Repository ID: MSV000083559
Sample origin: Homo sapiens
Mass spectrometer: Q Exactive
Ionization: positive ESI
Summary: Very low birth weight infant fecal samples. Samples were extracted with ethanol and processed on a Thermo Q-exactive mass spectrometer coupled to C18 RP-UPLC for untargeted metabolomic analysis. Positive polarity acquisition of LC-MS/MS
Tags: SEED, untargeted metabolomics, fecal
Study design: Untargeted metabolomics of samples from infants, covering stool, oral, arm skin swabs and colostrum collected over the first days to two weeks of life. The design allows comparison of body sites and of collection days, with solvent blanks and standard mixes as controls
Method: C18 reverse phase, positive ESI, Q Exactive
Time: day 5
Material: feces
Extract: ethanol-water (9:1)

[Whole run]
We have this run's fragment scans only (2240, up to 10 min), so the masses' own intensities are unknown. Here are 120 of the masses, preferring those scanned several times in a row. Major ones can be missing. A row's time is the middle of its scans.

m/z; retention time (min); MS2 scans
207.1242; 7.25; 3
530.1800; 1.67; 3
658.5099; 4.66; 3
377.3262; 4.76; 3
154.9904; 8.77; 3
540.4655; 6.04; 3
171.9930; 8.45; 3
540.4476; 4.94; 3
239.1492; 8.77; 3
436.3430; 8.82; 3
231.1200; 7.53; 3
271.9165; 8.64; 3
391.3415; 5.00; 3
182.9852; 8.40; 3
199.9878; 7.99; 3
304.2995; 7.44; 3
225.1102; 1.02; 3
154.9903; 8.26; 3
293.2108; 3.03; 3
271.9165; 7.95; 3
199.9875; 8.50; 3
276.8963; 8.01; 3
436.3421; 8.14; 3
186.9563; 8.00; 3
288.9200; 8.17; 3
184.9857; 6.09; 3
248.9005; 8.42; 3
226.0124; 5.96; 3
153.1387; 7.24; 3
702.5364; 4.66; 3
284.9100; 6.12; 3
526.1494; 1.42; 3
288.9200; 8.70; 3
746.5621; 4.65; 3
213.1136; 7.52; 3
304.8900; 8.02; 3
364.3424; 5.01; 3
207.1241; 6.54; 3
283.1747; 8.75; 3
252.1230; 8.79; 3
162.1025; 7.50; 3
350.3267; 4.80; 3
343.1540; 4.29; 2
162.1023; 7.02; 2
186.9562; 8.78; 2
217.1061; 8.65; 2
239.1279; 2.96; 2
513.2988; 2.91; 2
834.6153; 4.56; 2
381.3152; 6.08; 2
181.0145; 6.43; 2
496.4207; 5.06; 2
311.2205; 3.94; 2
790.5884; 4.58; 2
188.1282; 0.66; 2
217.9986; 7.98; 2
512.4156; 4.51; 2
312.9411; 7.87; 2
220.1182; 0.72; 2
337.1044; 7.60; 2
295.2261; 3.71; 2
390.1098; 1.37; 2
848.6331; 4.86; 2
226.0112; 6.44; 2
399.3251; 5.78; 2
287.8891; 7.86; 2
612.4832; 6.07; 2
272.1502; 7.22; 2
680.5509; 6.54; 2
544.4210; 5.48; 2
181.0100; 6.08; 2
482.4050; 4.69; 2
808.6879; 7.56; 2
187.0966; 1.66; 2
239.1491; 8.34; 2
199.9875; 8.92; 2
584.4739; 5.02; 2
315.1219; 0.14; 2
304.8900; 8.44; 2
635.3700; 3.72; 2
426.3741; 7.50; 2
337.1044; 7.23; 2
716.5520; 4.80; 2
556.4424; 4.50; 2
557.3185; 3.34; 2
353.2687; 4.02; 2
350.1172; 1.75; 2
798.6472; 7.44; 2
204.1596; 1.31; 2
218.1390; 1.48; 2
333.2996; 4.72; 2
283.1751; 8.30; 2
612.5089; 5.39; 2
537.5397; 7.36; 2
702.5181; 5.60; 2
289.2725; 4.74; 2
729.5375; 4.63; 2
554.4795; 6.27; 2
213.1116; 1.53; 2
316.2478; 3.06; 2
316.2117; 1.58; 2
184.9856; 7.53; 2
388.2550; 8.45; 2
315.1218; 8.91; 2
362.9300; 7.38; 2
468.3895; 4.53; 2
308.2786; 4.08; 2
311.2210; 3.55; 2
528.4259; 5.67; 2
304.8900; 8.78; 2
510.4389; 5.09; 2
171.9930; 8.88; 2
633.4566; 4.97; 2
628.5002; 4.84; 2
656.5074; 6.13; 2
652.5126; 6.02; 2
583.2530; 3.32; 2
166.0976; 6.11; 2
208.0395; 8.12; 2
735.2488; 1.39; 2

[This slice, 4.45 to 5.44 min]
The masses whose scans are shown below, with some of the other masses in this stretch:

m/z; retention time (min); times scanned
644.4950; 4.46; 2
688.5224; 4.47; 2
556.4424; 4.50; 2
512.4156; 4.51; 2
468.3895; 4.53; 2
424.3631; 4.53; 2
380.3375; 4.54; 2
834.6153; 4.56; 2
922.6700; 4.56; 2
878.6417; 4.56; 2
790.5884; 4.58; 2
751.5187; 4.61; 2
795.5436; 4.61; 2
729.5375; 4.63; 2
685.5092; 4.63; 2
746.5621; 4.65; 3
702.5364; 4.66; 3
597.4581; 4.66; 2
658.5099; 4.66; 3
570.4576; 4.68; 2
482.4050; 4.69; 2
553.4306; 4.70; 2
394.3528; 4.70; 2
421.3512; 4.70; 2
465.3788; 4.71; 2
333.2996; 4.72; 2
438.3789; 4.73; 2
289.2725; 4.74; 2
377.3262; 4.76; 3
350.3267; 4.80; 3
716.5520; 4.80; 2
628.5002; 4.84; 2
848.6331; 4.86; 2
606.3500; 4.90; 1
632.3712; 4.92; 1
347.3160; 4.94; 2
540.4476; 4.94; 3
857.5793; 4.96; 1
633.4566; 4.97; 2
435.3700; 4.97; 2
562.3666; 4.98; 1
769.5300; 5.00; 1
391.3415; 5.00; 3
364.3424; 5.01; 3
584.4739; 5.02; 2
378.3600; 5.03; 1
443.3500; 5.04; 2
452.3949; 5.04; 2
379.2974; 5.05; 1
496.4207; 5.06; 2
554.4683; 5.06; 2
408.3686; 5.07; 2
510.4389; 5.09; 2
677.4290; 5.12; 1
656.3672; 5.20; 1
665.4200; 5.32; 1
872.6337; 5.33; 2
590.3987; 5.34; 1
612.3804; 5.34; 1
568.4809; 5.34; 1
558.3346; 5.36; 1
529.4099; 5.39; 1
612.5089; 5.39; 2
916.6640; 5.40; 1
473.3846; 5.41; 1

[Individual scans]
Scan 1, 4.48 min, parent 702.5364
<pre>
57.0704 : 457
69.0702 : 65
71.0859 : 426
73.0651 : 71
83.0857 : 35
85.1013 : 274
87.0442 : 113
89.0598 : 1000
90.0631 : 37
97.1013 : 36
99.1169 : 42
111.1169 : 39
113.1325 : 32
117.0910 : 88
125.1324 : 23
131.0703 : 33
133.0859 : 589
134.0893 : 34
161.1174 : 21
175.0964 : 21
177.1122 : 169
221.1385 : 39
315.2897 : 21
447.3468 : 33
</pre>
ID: C35H76NO12+; most likely C35H72O12 as [M+NH4]+. No structure assigned. Estimated probability 0.96. Class: Organooxygen compounds.
Peak formulas, by exact mass:
  57.0704 C4H9+
  69.0702 C5H9+
  71.0859 C5H11+
  73.0651 C4H9O+
  85.1013 C6H13+
  87.0442 C4H7O2+
  89.0598 C4H9O2+
  99.1169 C7H15+
  117.0910 C6H13O2+
  133.0859 C6H13O3+
  177.1122 C8H17O4+

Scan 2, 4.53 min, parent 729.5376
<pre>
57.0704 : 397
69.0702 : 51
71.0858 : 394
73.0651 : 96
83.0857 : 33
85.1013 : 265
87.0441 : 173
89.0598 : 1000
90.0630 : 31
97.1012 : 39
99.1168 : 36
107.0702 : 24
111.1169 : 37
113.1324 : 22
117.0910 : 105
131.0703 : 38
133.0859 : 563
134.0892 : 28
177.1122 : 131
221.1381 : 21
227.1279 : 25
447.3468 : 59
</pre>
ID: C37H77O13+; most likely C37H76O13 as [M+H]+. No structure assigned. Estimated probability 0.98. Class: Organooxygen compounds.
Peak formulas, by exact mass:
  57.0704 C4H9+
  69.0702 C5H9+
  71.0858 C5H11+
  73.0651 C4H9O+
  85.1013 C6H13+
  87.0441 C4H7O2+
  89.0598 C4H9O2+
  117.0910 C6H13O2+
  133.0859 C6H13O3+
  177.1122 C8H17O4+

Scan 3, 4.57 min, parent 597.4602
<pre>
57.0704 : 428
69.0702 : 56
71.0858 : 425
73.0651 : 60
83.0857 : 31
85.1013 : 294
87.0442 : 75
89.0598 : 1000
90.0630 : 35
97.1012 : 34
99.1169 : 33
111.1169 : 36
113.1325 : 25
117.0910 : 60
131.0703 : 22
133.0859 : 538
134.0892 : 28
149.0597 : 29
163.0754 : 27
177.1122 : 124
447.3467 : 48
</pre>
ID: C31H65O10+; most likely C31H64O10 as [M+H]+. No structure assigned. Estimated probability 0.99. Class: Organooxygen compounds.
Chance of each structure for C31H64O10 [M+H]+:
  0.29 CCCCCCCCCCCCCOCCOCCOCCOCCOCCOCCOCCOCCOCCO
  0.06 CC(C)CCCCCCCCCCOCCOCCOCCOCCOCCOCCOCCOCCOCCO
  0.03 CCCCCCCCCCC(C)COCCOCCOCCOCCOCCOCCOCCOCCOCCO
  0.62 something else
Peak formulas, by exact mass:
  57.0704 C4H9+
  69.0702 C5H9+
  71.0858 C5H11+
  73.0651 C4H9O+
  85.1013 C6H13+
  87.0442 C4H7O2+
  89.0598 C4H9O2+
  117.0910 C6H13O2+
  133.0859 C6H13O3+
  177.1122 C8H17O4+

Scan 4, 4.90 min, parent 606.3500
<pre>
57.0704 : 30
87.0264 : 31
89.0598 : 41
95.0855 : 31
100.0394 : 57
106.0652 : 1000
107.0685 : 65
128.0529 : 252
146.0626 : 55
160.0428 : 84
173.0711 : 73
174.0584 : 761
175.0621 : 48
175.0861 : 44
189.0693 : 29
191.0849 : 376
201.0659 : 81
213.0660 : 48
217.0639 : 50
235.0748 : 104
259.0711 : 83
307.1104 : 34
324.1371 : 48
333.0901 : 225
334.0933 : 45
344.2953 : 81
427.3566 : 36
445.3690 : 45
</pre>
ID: Low-mass fragments fit 106.0652 C7H8N+, 100.0394 C4H6NO2+.

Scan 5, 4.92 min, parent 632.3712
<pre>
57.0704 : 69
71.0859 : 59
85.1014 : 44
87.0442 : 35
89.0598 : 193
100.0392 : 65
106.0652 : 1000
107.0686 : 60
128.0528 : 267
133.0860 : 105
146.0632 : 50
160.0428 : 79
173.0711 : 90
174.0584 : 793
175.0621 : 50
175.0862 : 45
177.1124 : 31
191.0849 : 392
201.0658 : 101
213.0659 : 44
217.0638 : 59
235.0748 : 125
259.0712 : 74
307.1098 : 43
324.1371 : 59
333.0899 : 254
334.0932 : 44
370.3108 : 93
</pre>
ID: Low-mass fragments fit 133.0860 C6H13O3+, 106.0652 C7H8N+, 100.0392 C4H6NO2+, 89.0598 C4H9O2+, 71.0859 C5H11+, 57.0704 C4H9+. Commonly read as 89.0598 (polyethylene glycol unit), though other structures fit.

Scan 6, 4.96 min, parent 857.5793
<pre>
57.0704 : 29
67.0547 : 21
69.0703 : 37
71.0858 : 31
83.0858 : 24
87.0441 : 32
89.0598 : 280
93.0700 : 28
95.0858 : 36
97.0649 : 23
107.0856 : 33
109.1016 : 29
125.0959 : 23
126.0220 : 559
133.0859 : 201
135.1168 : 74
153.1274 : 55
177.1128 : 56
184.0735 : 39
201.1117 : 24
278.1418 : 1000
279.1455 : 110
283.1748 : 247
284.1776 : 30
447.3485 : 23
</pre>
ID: Low-mass fragments fit 135.1168 C10H15+, 89.0598 C4H9O2+. Commonly read as 89.0598 (polyethylene glycol unit), though other structures fit.

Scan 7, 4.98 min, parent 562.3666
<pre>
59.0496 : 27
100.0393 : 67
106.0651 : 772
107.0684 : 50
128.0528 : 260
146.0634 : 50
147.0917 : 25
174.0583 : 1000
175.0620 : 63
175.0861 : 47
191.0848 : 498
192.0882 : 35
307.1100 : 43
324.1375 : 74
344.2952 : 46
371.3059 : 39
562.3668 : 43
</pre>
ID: Low-mass fragments fit 106.0651 C7H8N+, 100.0393 C4H6NO2+.

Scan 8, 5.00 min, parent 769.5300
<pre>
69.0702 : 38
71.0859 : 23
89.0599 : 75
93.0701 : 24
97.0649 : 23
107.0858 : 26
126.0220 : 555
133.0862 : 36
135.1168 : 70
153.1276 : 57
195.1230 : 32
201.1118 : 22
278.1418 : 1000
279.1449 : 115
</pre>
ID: Low-mass fragments fit 153.1276 C10H17O+, 135.1168 C10H15+, 89.0599 C4H9O2+.

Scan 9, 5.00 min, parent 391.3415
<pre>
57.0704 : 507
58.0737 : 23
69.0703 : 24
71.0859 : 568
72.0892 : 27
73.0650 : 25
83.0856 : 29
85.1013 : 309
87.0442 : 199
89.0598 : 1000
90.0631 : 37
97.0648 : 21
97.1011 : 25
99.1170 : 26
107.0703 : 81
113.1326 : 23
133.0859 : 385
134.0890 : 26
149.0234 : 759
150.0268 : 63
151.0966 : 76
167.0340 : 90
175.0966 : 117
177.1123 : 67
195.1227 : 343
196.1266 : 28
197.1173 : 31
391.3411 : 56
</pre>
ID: C22H47O5+; most likely C22H46O5 as [M+H]+. No structure assigned. Estimated probability 0.98. Class: Organooxygen compounds.
Chance of each structure for C22H46O5 [M+H]+:
  0.46 2-[2-[2-(2-tetradecoxyethoxy)ethoxy]ethoxy]ethanol, CCCCCCCCCCCCCCOCCOCCOCCOCCO
  0.54 something else
Peak formulas, by exact mass:
  57.0704 C4H9+
  71.0859 C5H11+
  85.1013 C6H13+
  87.0442 C4H7O2+
  107.0703 C4H11O3+
  151.0966 C6H15O4+
  175.0966 C8H15O4+
  195.1227 C8H19O5+
  391.3411 C22H47O5+ (precursor)

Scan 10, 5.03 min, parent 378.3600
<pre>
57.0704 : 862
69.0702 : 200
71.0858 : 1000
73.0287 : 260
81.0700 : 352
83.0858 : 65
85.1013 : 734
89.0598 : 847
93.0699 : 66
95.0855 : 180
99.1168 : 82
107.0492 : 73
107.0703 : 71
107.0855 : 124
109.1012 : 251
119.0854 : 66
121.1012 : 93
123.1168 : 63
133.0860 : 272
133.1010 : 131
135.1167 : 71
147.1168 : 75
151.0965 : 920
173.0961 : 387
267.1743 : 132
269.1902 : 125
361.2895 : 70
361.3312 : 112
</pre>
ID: C21H48NO4+; most likely C21H44O4 as [M+NH4]+. No structure assigned. Estimated probability 0.93. Class: Organooxygen compounds.
Peak formulas, by exact mass:
  57.0704 C4H9+
  69.0702 C5H9+
  71.0858 C5H11+
  73.0287 C3H5O2+
  81.0700 C6H9+
  83.0858 C6H11+
  85.1013 C6H13+
  93.0699 C7H9+
  95.0855 C7H11+
  99.1168 C7H15+
  107.0703 C4H11O3+
  107.0855 C8H11+
  109.1012 C8H13+
  119.0854 C9H11+
  121.1012 C9H13+
  123.1168 C9H15+
  133.1010 C10H13+
  135.1167 C10H15+
  147.1168 C11H15+
  151.0965 C6H15O4+
  361.3312 C21H45O4+ (NH3 lost)

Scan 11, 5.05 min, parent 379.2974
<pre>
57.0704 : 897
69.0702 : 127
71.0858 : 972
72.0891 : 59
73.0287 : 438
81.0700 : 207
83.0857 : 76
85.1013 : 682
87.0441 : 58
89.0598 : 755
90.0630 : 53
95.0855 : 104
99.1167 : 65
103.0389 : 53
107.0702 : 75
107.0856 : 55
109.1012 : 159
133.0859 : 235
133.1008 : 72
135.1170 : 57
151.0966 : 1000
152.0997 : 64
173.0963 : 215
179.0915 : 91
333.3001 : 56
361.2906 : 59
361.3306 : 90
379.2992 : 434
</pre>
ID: Low-mass fragments fit 135.1170 C10H15+, 133.1008 C10H13+, 109.1012 C8H13+, 107.0856 C8H11+, 107.0702 C4H11O3+, 103.0389 C4H7O3+, 99.1167 C7H15+, 95.0855 C7H11+, 89.0598 C4H9O2+, 87.0441 C4H7O2+, 85.1013 C6H13+, 83.0857 C6H11+, 81.0700 C6H9+, 73.0287 C3H5O2+, 71.0858 C5H11+, 69.0702 C5H9+, 57.0704 C4H9+. Commonly read as 89.0598 (polyethylene glycol unit), though other structures fit. Ranked ion formulas (unconfirmed): C20H44O4P+ 0.39.

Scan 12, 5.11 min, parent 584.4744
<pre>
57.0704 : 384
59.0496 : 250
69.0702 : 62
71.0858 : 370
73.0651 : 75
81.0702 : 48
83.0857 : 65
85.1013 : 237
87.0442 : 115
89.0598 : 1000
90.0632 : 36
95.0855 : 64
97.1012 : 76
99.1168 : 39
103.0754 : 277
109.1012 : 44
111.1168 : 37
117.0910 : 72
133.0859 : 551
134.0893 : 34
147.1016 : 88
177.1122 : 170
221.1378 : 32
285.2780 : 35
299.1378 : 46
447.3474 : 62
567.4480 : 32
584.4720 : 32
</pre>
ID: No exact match. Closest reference: Polidocanol, CCCCCCCCCCCCOCCOCCOCCOCCOCCOCCOCCOCCOCCO ([M+NH4]+ 600.4681), shifted by -15.9949 (-O). That gives C30H62O9 ([M+NH4]+). Treat the relationship as a lead only.
Peak formulas, by exact mass:
  57.0704 C4H9+
  69.0702 C5H9+
  71.0858 C5H11+
  73.0651 C4H9O+
  83.0857 C6H11+
  85.1013 C6H13+
  87.0442 C4H7O2+
  89.0598 C4H9O2+
  97.1012 C7H13+
  99.1168 C7H15+
  111.1168 C8H15+
  117.0910 C6H13O2+
  133.0859 C6H13O3+
  177.1122 C8H17O4+
  221.1378 C10H21O5+
  285.2780 C18H37O2+
  567.4480 C30H63O9+ (NH3 lost)
  584.4720 C30H66NO9+ (precursor)

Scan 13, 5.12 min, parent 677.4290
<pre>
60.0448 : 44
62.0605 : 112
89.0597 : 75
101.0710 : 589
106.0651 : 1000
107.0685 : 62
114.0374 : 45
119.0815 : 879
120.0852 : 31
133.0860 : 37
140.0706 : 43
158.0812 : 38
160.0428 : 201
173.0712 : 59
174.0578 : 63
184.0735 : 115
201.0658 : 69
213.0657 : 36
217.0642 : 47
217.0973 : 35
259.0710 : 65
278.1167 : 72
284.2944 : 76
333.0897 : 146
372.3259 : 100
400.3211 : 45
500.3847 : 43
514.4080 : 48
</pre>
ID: Low-mass fragments fit 119.0815 C4H11N2O2+, 106.0651 C7H8N+, 101.0710 C4H9N2O+, 89.0597 C4H9O2+, 62.0605 C2H8NO+.

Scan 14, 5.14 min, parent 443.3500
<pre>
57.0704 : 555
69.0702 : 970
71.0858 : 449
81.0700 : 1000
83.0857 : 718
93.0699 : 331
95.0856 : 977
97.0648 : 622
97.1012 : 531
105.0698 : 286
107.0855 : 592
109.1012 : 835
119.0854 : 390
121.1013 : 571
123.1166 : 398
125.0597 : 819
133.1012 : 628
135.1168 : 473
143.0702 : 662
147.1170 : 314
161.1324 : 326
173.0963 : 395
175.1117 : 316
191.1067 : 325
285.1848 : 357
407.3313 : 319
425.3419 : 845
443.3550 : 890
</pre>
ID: Ion formula C29H47O3+; adduct and structure open. Estimated probability 1.00.
Peak formulas, by exact mass:
  57.0704 C4H9+
  69.0702 C5H9+
  71.0858 C5H11+
  81.0700 C6H9+
  83.0857 C6H11+
  93.0699 C7H9+
  95.0856 C7H11+
  97.0648 C6H9O+
  97.1012 C7H13+
  105.0698 C8H9+
  107.0855 C8H11+
  109.1012 C8H13+
  119.0854 C9H11+
  121.1013 C9H13+
  123.1166 C9H15+
  125.0597 C7H9O2+
  133.1012 C10H13+
  135.1168 C10H15+
  143.0702 C7H11O3+
  147.1170 C11H15+
  161.1324 C12H17+
  173.0963 C12H13O+
  175.1117 C12H15O+
  191.1067 C12H15O2+
  285.1848 C19H25O2+
  407.3313 C29H43O+ (2 H2O lost)
  425.3419 C29H45O2+ (H2O lost)
  443.3550 C29H47O3+ (precursor)

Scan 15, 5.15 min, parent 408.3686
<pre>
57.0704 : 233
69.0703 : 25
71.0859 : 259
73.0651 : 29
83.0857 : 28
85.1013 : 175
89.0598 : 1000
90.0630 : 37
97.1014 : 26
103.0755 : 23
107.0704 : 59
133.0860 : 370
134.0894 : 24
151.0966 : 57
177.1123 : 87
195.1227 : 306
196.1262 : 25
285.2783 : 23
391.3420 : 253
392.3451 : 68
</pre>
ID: Comes out with scan 9, and together they fit one molecule, C22H46O5, as [M+H]+ there and [M+NH4]+ here. [M+NH4]+ of C22H46O5; a weak lead is 2-[2-[2-(2-tetradecoxyethoxy)ethoxy]ethoxy]ethanol, CCCCCCCCCCCCCCOCCOCCOCCOCCO or something close to it. Estimated probability 0.69. Class: Organooxygen compounds.
Peak formulas, by exact mass:
  57.0704 C4H9+
  71.0859 C5H11+
  85.1013 C6H13+
  107.0704 C4H11O3+
  151.0966 C6H15O4+
  195.1227 C8H19O5+
  391.3420 C22H47O5+ (NH3 lost)

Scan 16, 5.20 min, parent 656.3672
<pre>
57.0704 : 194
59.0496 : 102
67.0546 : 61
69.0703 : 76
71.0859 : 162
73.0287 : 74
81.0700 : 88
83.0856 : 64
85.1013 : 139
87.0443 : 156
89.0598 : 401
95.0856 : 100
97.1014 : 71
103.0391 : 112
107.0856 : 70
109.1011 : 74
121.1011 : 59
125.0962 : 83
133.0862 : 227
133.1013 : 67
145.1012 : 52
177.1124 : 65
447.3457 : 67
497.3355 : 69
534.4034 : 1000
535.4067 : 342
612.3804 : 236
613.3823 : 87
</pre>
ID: Low-mass fragments fit 145.1012 C11H13+, 133.1013 C10H13+, 133.0862 C6H13O3+, 125.0962 C8H13O+, 121.1011 C9H13+, 109.1011 C8H13+, 107.0856 C8H11+, 103.0391 C4H7O3+, 97.1014 C7H13+, 95.0856 C7H11+, 89.0598 C4H9O2+, 87.0443 C4H7O2+, 85.1013 C6H13+, 83.0856 C6H11+, 81.0700 C6H9+, 73.0287 C3H5O2+, 71.0859 C5H11+, 69.0703 C5H9+, 67.0546 C5H7+, 59.0496 C3H7O+, 57.0704 C4H9+. Commonly read as 133.0862 (polyethylene glycol unit), 89.0598 (polyethylene glycol unit), though other structures fit.

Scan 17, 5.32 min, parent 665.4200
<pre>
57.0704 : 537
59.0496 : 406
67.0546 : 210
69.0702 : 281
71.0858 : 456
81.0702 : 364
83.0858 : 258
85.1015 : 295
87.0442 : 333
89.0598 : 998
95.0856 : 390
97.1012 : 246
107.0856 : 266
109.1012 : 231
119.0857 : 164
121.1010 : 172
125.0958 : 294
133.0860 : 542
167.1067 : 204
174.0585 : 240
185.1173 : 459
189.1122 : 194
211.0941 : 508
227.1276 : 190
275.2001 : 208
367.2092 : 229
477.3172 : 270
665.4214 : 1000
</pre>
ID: Best ion formula, uncertain: C35H62NaO10+.
Peak formulas, by exact mass:
  57.0704 C4H9+
  59.0496 C3H7O+
  67.0546 C5H7+
  69.0702 C5H9+
  71.0858 C5H11+
  81.0702 C6H9+
  83.0858 C6H11+
  85.1015 C6H13+
  87.0442 C4H7O2+
  95.0856 C7H11+
  97.1012 C7H13+
  107.0856 C8H11+
  109.1012 C8H13+
  119.0857 C9H11+
  121.1010 C9H13+
  125.0958 C8H13O+
  167.1067 C10H15O2+
  185.1173 C10H17O3+
  189.1122 C9H17O4+
  211.0941 C9H16NaO4+
  227.1276 C12H19O4+
  275.2001 C18H27O2+
  367.2092 C18H32NaO6+
  477.3172 C26H46NaO6+
  665.4214 C35H62NaO10+ (precursor)

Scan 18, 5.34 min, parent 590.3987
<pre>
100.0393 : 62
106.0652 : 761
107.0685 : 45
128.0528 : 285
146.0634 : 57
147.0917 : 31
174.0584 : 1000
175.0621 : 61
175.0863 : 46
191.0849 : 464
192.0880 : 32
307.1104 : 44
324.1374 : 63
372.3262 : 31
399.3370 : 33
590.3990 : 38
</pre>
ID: C33H56N3O4S+; most likely C33H55N3O4S as [M+H]+. No structure assigned. Estimated probability 0.92. Class: Carboxylic acids and derivatives.
Chance of each structure for C33H55N3O4S [M+H]+:
  0.22 CCCCCCCCCCCCCCCCCC(=O)NC(C(=O)NCC1NC(C(=O)O)C(C)(C)S1)c1ccccc1 (in silico)
  0.78 something else
Peak formulas, by exact mass:
  100.0393 C4H6NO2+
  106.0652 C7H8N+
  128.0528 C6H10NS+
  146.0634 C6H12NOS+
  174.0584 C7H12NO2S+
  175.0863 C10H11N2O+
  590.3990 C33H56N3O4S+ (precursor)

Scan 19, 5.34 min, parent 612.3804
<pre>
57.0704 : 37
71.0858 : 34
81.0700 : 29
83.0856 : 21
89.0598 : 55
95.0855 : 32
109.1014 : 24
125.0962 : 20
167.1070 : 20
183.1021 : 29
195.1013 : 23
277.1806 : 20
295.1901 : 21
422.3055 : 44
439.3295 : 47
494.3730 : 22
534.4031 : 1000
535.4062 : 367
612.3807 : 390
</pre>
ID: Appears at about the same time as scan 18, and together they fit one molecule, C33H55N3O4S, as [M+H]+ there and [M+Na]+ here. So this ion is probably C33H55N3NaO4S+.
Peak formulas, by exact mass:
  439.3295 C26H44N2NaO2+
  534.4031 C32H53N3NaO2+ (CH2O2S lost)
  612.3807 C33H55N3NaO4S+ (precursor)

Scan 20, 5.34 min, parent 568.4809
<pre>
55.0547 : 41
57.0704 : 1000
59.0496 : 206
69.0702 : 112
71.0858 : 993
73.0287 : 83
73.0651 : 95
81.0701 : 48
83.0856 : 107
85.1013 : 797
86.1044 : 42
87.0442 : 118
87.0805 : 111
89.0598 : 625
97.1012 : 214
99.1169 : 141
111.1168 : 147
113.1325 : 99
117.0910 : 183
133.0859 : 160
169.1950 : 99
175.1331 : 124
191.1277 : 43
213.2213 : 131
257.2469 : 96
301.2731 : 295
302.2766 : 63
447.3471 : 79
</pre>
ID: C30H66NO8+; most likely C30H62O8 as [M+NH4]+. No structure assigned. Estimated probability 0.99. Class: Organooxygen compounds.
Peak formulas, by exact mass:
  55.0547 C4H7+
  57.0704 C4H9+
  59.0496 C3H7O+
  69.0702 C5H9+
  71.0858 C5H11+
  73.0287 C3H5O2+
  73.0651 C4H9O+
  81.0701 C6H9+
  83.0856 C6H11+
  85.1013 C6H13+
  87.0442 C4H7O2+
  87.0805 C5H11O+
  97.1012 C7H13+
  99.1169 C7H15+
  111.1168 C8H15+
  113.1325 C8H17+
  117.0910 C6H13O2+
  169.1950 C12H25+
  175.1331 C9H19O3+
  191.1277 C9H19O4+
  213.2213 C14H29O+
  257.2469 C16H33O2+
  301.2731 C18H37O3+

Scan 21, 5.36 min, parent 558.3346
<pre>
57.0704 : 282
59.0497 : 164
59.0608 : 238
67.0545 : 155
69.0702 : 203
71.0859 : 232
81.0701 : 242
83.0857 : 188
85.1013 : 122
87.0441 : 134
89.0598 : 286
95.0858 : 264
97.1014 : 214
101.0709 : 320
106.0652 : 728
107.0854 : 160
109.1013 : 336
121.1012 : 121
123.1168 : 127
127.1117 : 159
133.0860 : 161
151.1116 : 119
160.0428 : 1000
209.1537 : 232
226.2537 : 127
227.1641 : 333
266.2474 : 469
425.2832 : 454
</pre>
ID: Low-mass fragments fit 133.0860 C6H13O3+, 123.1168 C9H15+, 121.1012 C9H13+, 109.1013 C8H13+, 107.0854 C8H11+, 106.0652 C7H8N+, 101.0709 C4H9N2O+, 97.1014 C7H13+, 95.0858 C7H11+, 89.0598 C4H9O2+, 87.0441 C4H7O2+, 85.1013 C6H13+, 83.0857 C6H11+, 81.0701 C6H9+, 71.0859 C5H11+, 69.0702 C5H9+, 67.0545 C5H7+, 59.0608 C2H7N2+, 59.0497 C3H7O+, 57.0704 C4H9+. Commonly read as 133.0860 (polyethylene glycol unit), 89.0598 (polyethylene glycol unit), though other structures fit.

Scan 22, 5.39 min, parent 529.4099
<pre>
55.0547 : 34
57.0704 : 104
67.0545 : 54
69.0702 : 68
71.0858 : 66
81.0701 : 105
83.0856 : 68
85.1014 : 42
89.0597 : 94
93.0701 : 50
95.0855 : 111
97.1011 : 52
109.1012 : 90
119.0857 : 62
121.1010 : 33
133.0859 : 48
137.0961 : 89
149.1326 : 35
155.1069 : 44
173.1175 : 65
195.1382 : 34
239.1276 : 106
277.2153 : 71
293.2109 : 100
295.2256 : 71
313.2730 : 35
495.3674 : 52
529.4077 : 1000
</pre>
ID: Ranked ion formulas (unconfirmed): C30H57O7+ 0.81. Top candidate: [M+H]+ of C30H56O7. Assuming C30H57O7+: assigned product ions: 495.3674 C29H51O6+, 313.2730 C19H37O3+, 295.2256 C18H31O3+, 277.2153 C18H29O2+, 239.1276 C13H19O4+, 195.1382 C12H19O2+, 173.1175 C9H17O3+, 155.1069 C9H15O2+, 149.1326 C11H17+, 137.0961 C9H13O+, 121.1010 C9H13+, 119.0857 C9H11+, 109.1012 C8H13+, 97.1011 C7H13+, 95.0855 C7H11+, 93.0701 C7H9+, 85.1014 C6H13+, 83.0856 C6H11+, 81.0701 C6H9+, 71.0858 C5H11+, 69.0702 C5H9+, 67.0545 C5H7+, 57.0704 C4H9+, 55.0547 C4H7+.

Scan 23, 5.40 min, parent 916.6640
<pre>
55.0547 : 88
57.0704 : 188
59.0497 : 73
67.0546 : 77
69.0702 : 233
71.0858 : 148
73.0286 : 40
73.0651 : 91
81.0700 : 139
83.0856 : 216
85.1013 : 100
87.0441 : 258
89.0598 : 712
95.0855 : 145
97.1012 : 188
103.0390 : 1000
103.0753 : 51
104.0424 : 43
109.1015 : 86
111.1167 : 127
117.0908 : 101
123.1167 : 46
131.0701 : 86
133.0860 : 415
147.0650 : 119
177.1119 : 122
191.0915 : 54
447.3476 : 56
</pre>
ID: Low-mass fragments fit 133.0860 C6H13O3+, 111.1167 C8H15+, 109.1015 C8H13+, 103.0753 C5H11O2+, 103.0390 C4H7O3+, 97.1012 C7H13+, 95.0855 C7H11+, 89.0598 C4H9O2+, 87.0441 C4H7O2+, 85.1013 C6H13+, 83.0856 C6H11+, 81.0700 C6H9+, 73.0651 C4H9O+, 71.0858 C5H11+, 69.0702 C5H9+, 67.0546 C5H7+, 59.0497 C3H7O+, 57.0704 C4H9+, 55.0547 C4H7+. Commonly read as 133.0860 (polyethylene glycol unit), 89.0598 (polyethylene glycol unit), though other structures fit.

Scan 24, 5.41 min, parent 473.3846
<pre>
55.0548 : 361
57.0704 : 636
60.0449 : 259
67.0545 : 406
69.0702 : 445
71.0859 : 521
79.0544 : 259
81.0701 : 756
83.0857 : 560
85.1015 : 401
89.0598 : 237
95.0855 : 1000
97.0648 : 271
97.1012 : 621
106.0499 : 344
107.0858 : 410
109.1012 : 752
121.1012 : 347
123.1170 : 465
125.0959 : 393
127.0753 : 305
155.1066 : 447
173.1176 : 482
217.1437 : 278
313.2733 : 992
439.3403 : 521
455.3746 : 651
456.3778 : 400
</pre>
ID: C27H53O6+; most likely C27H52O6 as [M+H]+. No structure assigned. Estimated probability 0.94.
Peak formulas, by exact mass:
  55.0548 C4H7+
  57.0704 C4H9+
  67.0545 C5H7+
  69.0702 C5H9+
  71.0859 C5H11+
  79.0544 C6H7+
  81.0701 C6H9+
  83.0857 C6H11+
  85.1015 C6H13+
  95.0855 C7H11+
  97.0648 C6H9O+
  97.1012 C7H13+
  107.0858 C8H11+
  109.1012 C8H13+
  121.1012 C9H13+
  123.1170 C9H15+
  125.0959 C8H13O+
  127.0753 C7H11O2+
  155.1066 C9H15O2+
  173.1176 C9H17O3+
  217.1437 C11H21O4+
  313.2733 C19H37O3+
  439.3403 C26H47O5+
  455.3746 C27H51O5+ (H2O lost)

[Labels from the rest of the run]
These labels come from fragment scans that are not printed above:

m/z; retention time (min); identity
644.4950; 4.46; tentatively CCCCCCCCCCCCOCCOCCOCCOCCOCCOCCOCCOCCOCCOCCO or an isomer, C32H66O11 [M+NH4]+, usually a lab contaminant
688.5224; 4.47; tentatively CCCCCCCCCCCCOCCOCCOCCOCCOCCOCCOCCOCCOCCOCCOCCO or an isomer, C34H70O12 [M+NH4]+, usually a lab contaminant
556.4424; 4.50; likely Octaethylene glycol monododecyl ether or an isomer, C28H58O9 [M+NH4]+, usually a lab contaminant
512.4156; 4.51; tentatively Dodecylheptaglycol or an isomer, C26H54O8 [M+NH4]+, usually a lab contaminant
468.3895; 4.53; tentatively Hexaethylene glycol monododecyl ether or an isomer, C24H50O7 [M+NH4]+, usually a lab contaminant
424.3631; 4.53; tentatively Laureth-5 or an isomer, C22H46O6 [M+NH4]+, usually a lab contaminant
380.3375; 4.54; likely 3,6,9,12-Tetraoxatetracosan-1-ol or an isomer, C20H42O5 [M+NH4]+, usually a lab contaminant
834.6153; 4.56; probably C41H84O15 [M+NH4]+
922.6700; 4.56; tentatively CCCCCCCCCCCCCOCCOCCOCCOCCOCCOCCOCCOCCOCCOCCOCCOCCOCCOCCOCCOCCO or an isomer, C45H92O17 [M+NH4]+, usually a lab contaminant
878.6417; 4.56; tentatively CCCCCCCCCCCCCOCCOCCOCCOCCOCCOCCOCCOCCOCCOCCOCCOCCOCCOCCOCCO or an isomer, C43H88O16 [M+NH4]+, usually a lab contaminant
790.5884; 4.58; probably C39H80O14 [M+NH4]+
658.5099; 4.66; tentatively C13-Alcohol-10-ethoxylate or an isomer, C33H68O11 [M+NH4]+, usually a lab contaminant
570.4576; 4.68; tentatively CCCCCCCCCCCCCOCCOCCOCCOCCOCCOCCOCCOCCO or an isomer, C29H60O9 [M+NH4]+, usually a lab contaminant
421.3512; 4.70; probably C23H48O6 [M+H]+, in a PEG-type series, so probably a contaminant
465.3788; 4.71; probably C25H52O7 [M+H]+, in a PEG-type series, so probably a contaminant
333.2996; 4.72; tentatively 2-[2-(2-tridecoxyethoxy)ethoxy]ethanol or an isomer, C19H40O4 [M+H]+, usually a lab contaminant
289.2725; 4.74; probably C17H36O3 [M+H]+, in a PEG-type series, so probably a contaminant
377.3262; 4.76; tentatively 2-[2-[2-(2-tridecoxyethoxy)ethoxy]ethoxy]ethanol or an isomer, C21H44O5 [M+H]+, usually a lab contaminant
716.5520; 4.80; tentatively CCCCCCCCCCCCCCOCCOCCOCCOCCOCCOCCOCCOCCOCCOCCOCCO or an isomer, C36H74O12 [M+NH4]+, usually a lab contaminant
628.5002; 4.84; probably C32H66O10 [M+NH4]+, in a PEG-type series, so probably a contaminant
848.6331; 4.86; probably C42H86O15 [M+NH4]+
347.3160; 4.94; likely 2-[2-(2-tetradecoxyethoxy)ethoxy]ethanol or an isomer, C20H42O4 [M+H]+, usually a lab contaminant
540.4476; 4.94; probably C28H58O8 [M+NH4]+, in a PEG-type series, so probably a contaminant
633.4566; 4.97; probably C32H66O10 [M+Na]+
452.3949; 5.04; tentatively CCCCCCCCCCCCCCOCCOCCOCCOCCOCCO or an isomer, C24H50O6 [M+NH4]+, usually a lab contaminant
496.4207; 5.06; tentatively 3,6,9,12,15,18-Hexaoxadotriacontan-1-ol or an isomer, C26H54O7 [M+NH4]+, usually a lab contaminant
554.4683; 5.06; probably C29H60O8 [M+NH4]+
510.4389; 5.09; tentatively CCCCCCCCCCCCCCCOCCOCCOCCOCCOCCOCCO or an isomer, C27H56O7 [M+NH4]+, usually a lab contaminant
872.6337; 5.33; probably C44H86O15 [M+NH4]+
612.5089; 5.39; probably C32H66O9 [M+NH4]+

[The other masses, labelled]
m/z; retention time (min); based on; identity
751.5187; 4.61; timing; probably [M+Na]+ of the molecule that gives 729.5375 (C37H76O13), in a PEG-type series, so probably a contaminant
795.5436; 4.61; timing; probably [M+Na]+ of the molecule that gives 790.5884 (C39H80O14)
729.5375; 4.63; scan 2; probably C37H76O13 [M+H]+, in a PEG-type series, so probably a contaminant
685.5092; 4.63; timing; probably [M+H]+ of the molecule that gives 702.5364 (C35H72O12)
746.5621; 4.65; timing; probably [M+NH4]+ of the molecule that gives 729.5375 (C37H76O13), in a PEG-type series, so probably a contaminant
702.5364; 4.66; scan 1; probably C35H72O12 [M+NH4]+
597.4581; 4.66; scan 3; probably C31H64O10 [M+H]+, in a PEG-type series, so probably a contaminant
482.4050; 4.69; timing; probably [M+NH4]+ of the molecule that gives 465.3788 (C25H52O7), in a PEG-type series, so probably a contaminant
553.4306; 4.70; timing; probably [M+H]+ of the molecule that gives 570.4576 (tentatively CCCCCCCCCCCCCOCCOCCOCCOCCOCCOCCOCCOCCO or an isomer), usually a lab contaminant
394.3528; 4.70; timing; probably [M+NH4]+ of the molecule that gives 377.3262 (C21H44O5), usually a lab contaminant
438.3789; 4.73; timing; probably [M+NH4]+ of the molecule that gives 421.3512 (C23H48O6), in a PEG-type series, so probably a contaminant
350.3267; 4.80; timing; probably [M+NH4]+ of the molecule that gives 333.2996 (tentatively 2-[2-(2-tridecoxyethoxy)ethoxy]ethanol or an isomer), usually a lab contaminant
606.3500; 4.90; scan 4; unknown
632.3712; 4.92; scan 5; unknown
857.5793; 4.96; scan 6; unknown
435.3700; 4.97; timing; probably [M+H]+ of the molecule that gives 452.3949 (tentatively CCCCCCCCCCCCCCOCCOCCOCCOCCOCCO or an isomer), usually a lab contaminant
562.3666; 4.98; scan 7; unknown
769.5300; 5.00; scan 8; unknown
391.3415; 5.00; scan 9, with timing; probably [M+H]+ of the molecule that gives 408.3686 (C22H46O5), usually a lab contaminant
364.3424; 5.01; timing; probably [M+NH4]+ of the molecule that gives 347.3160 (likely 2-[2-(2-tetradecoxyethoxy)ethoxy]ethanol or an isomer), usually a lab contaminant
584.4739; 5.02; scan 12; probably C30H62O9 [M+NH4]+, in a PEG-type series, so probably a contaminant
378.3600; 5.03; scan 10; probably C21H44O4 [M+NH4]+
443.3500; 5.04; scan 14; C29H47O3+
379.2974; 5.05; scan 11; unknown
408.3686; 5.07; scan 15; tentatively 2-[2-[2-(2-tetradecoxyethoxy)ethoxy]ethoxy]ethanol or an isomer, C22H46O5 [M+NH4]+, usually a lab contaminant
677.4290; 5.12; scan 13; unknown
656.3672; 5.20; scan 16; unknown
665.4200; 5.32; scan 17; tentatively C35H62NaO10+
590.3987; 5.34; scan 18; probably C33H55N3O4S [M+H]+
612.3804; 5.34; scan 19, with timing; probably [M+Na]+ of the molecule that gives 590.3987 (C33H55N3O4S)
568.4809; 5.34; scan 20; probably C30H62O8 [M+NH4]+
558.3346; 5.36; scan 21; unknown
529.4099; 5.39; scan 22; unknown
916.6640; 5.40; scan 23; unknown
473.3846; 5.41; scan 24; probably C27H52O6 [M+H]+

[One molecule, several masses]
- At 4.58 min, 2 masses probably come from one molecule, C39H80O14: 790.5884 [M+NH4]+ and 795.5436 [M+Na]+.
- At 4.63 min, 3 masses probably come from one molecule, C37H76O13, in a PEG-type series, so probably a contaminant: 729.5375 [M+H]+, 751.5187 [M+Na]+ and 746.5621 [M+NH4]+.
- At 4.66 min, 2 masses probably come from one molecule, C35H72O12: 702.5364 [M+NH4]+ and 685.5092 [M+H]+.
- At 4.68 min, 2 masses probably come from one molecule, tentatively CCCCCCCCCCCCCOCCOCCOCCOCCOCCOCCOCCOCCO or an isomer (C29H60O9), usually a lab contaminant: 570.4576 [M+NH4]+ and 553.4306 [M+H]+.
- At 4.70 min, 2 masses probably come from one molecule, C23H48O6, in a PEG-type series, so probably a contaminant: 421.3512 [M+H]+ and 438.3789 [M+NH4]+.
- At 4.71 min, 2 masses probably come from one molecule, C25H52O7, in a PEG-type series, so probably a contaminant: 465.3788 [M+H]+ and 482.4050 [M+NH4]+.
- At 4.72 min, 2 masses probably come from one molecule, tentatively 2-[2-(2-tridecoxyethoxy)ethoxy]ethanol or an isomer (C19H40O4), usually a lab contaminant: 333.2996 [M+H]+ and 350.3267 [M+NH4]+.
- At 4.76 min, 2 masses probably come from one molecule, tentatively 2-[2-[2-(2-tridecoxyethoxy)ethoxy]ethoxy]ethanol or an isomer (C21H44O5), usually a lab contaminant: 377.3262 [M+H]+ and 394.3528 [M+NH4]+.
- At 4.94 min, 2 masses probably come from one molecule, likely 2-[2-(2-tetradecoxyethoxy)ethoxy]ethanol or an isomer (C20H42O4), usually a lab contaminant: 347.3160 [M+H]+ and 364.3424 [M+NH4]+.
- At 5.04 min, 2 masses probably come from one molecule, tentatively CCCCCCCCCCCCCCOCCOCCOCCOCCOCCO or an isomer (C24H50O6), usually a lab contaminant: 452.3949 [M+NH4]+ and 435.3700 [M+H]+.
- At 5.07 min, 2 masses probably come from one molecule, tentatively 2-[2-[2-(2-tetradecoxyethoxy)ethoxy]ethoxy]ethanol or an isomer (C22H46O5), usually a lab contaminant: 408.3686 [M+NH4]+ and 391.3415 [M+H]+.
- At 5.34 min, 2 masses probably come from one molecule, C33H55N3O4S: 590.3987 [M+H]+ and 612.3804 [M+Na]+.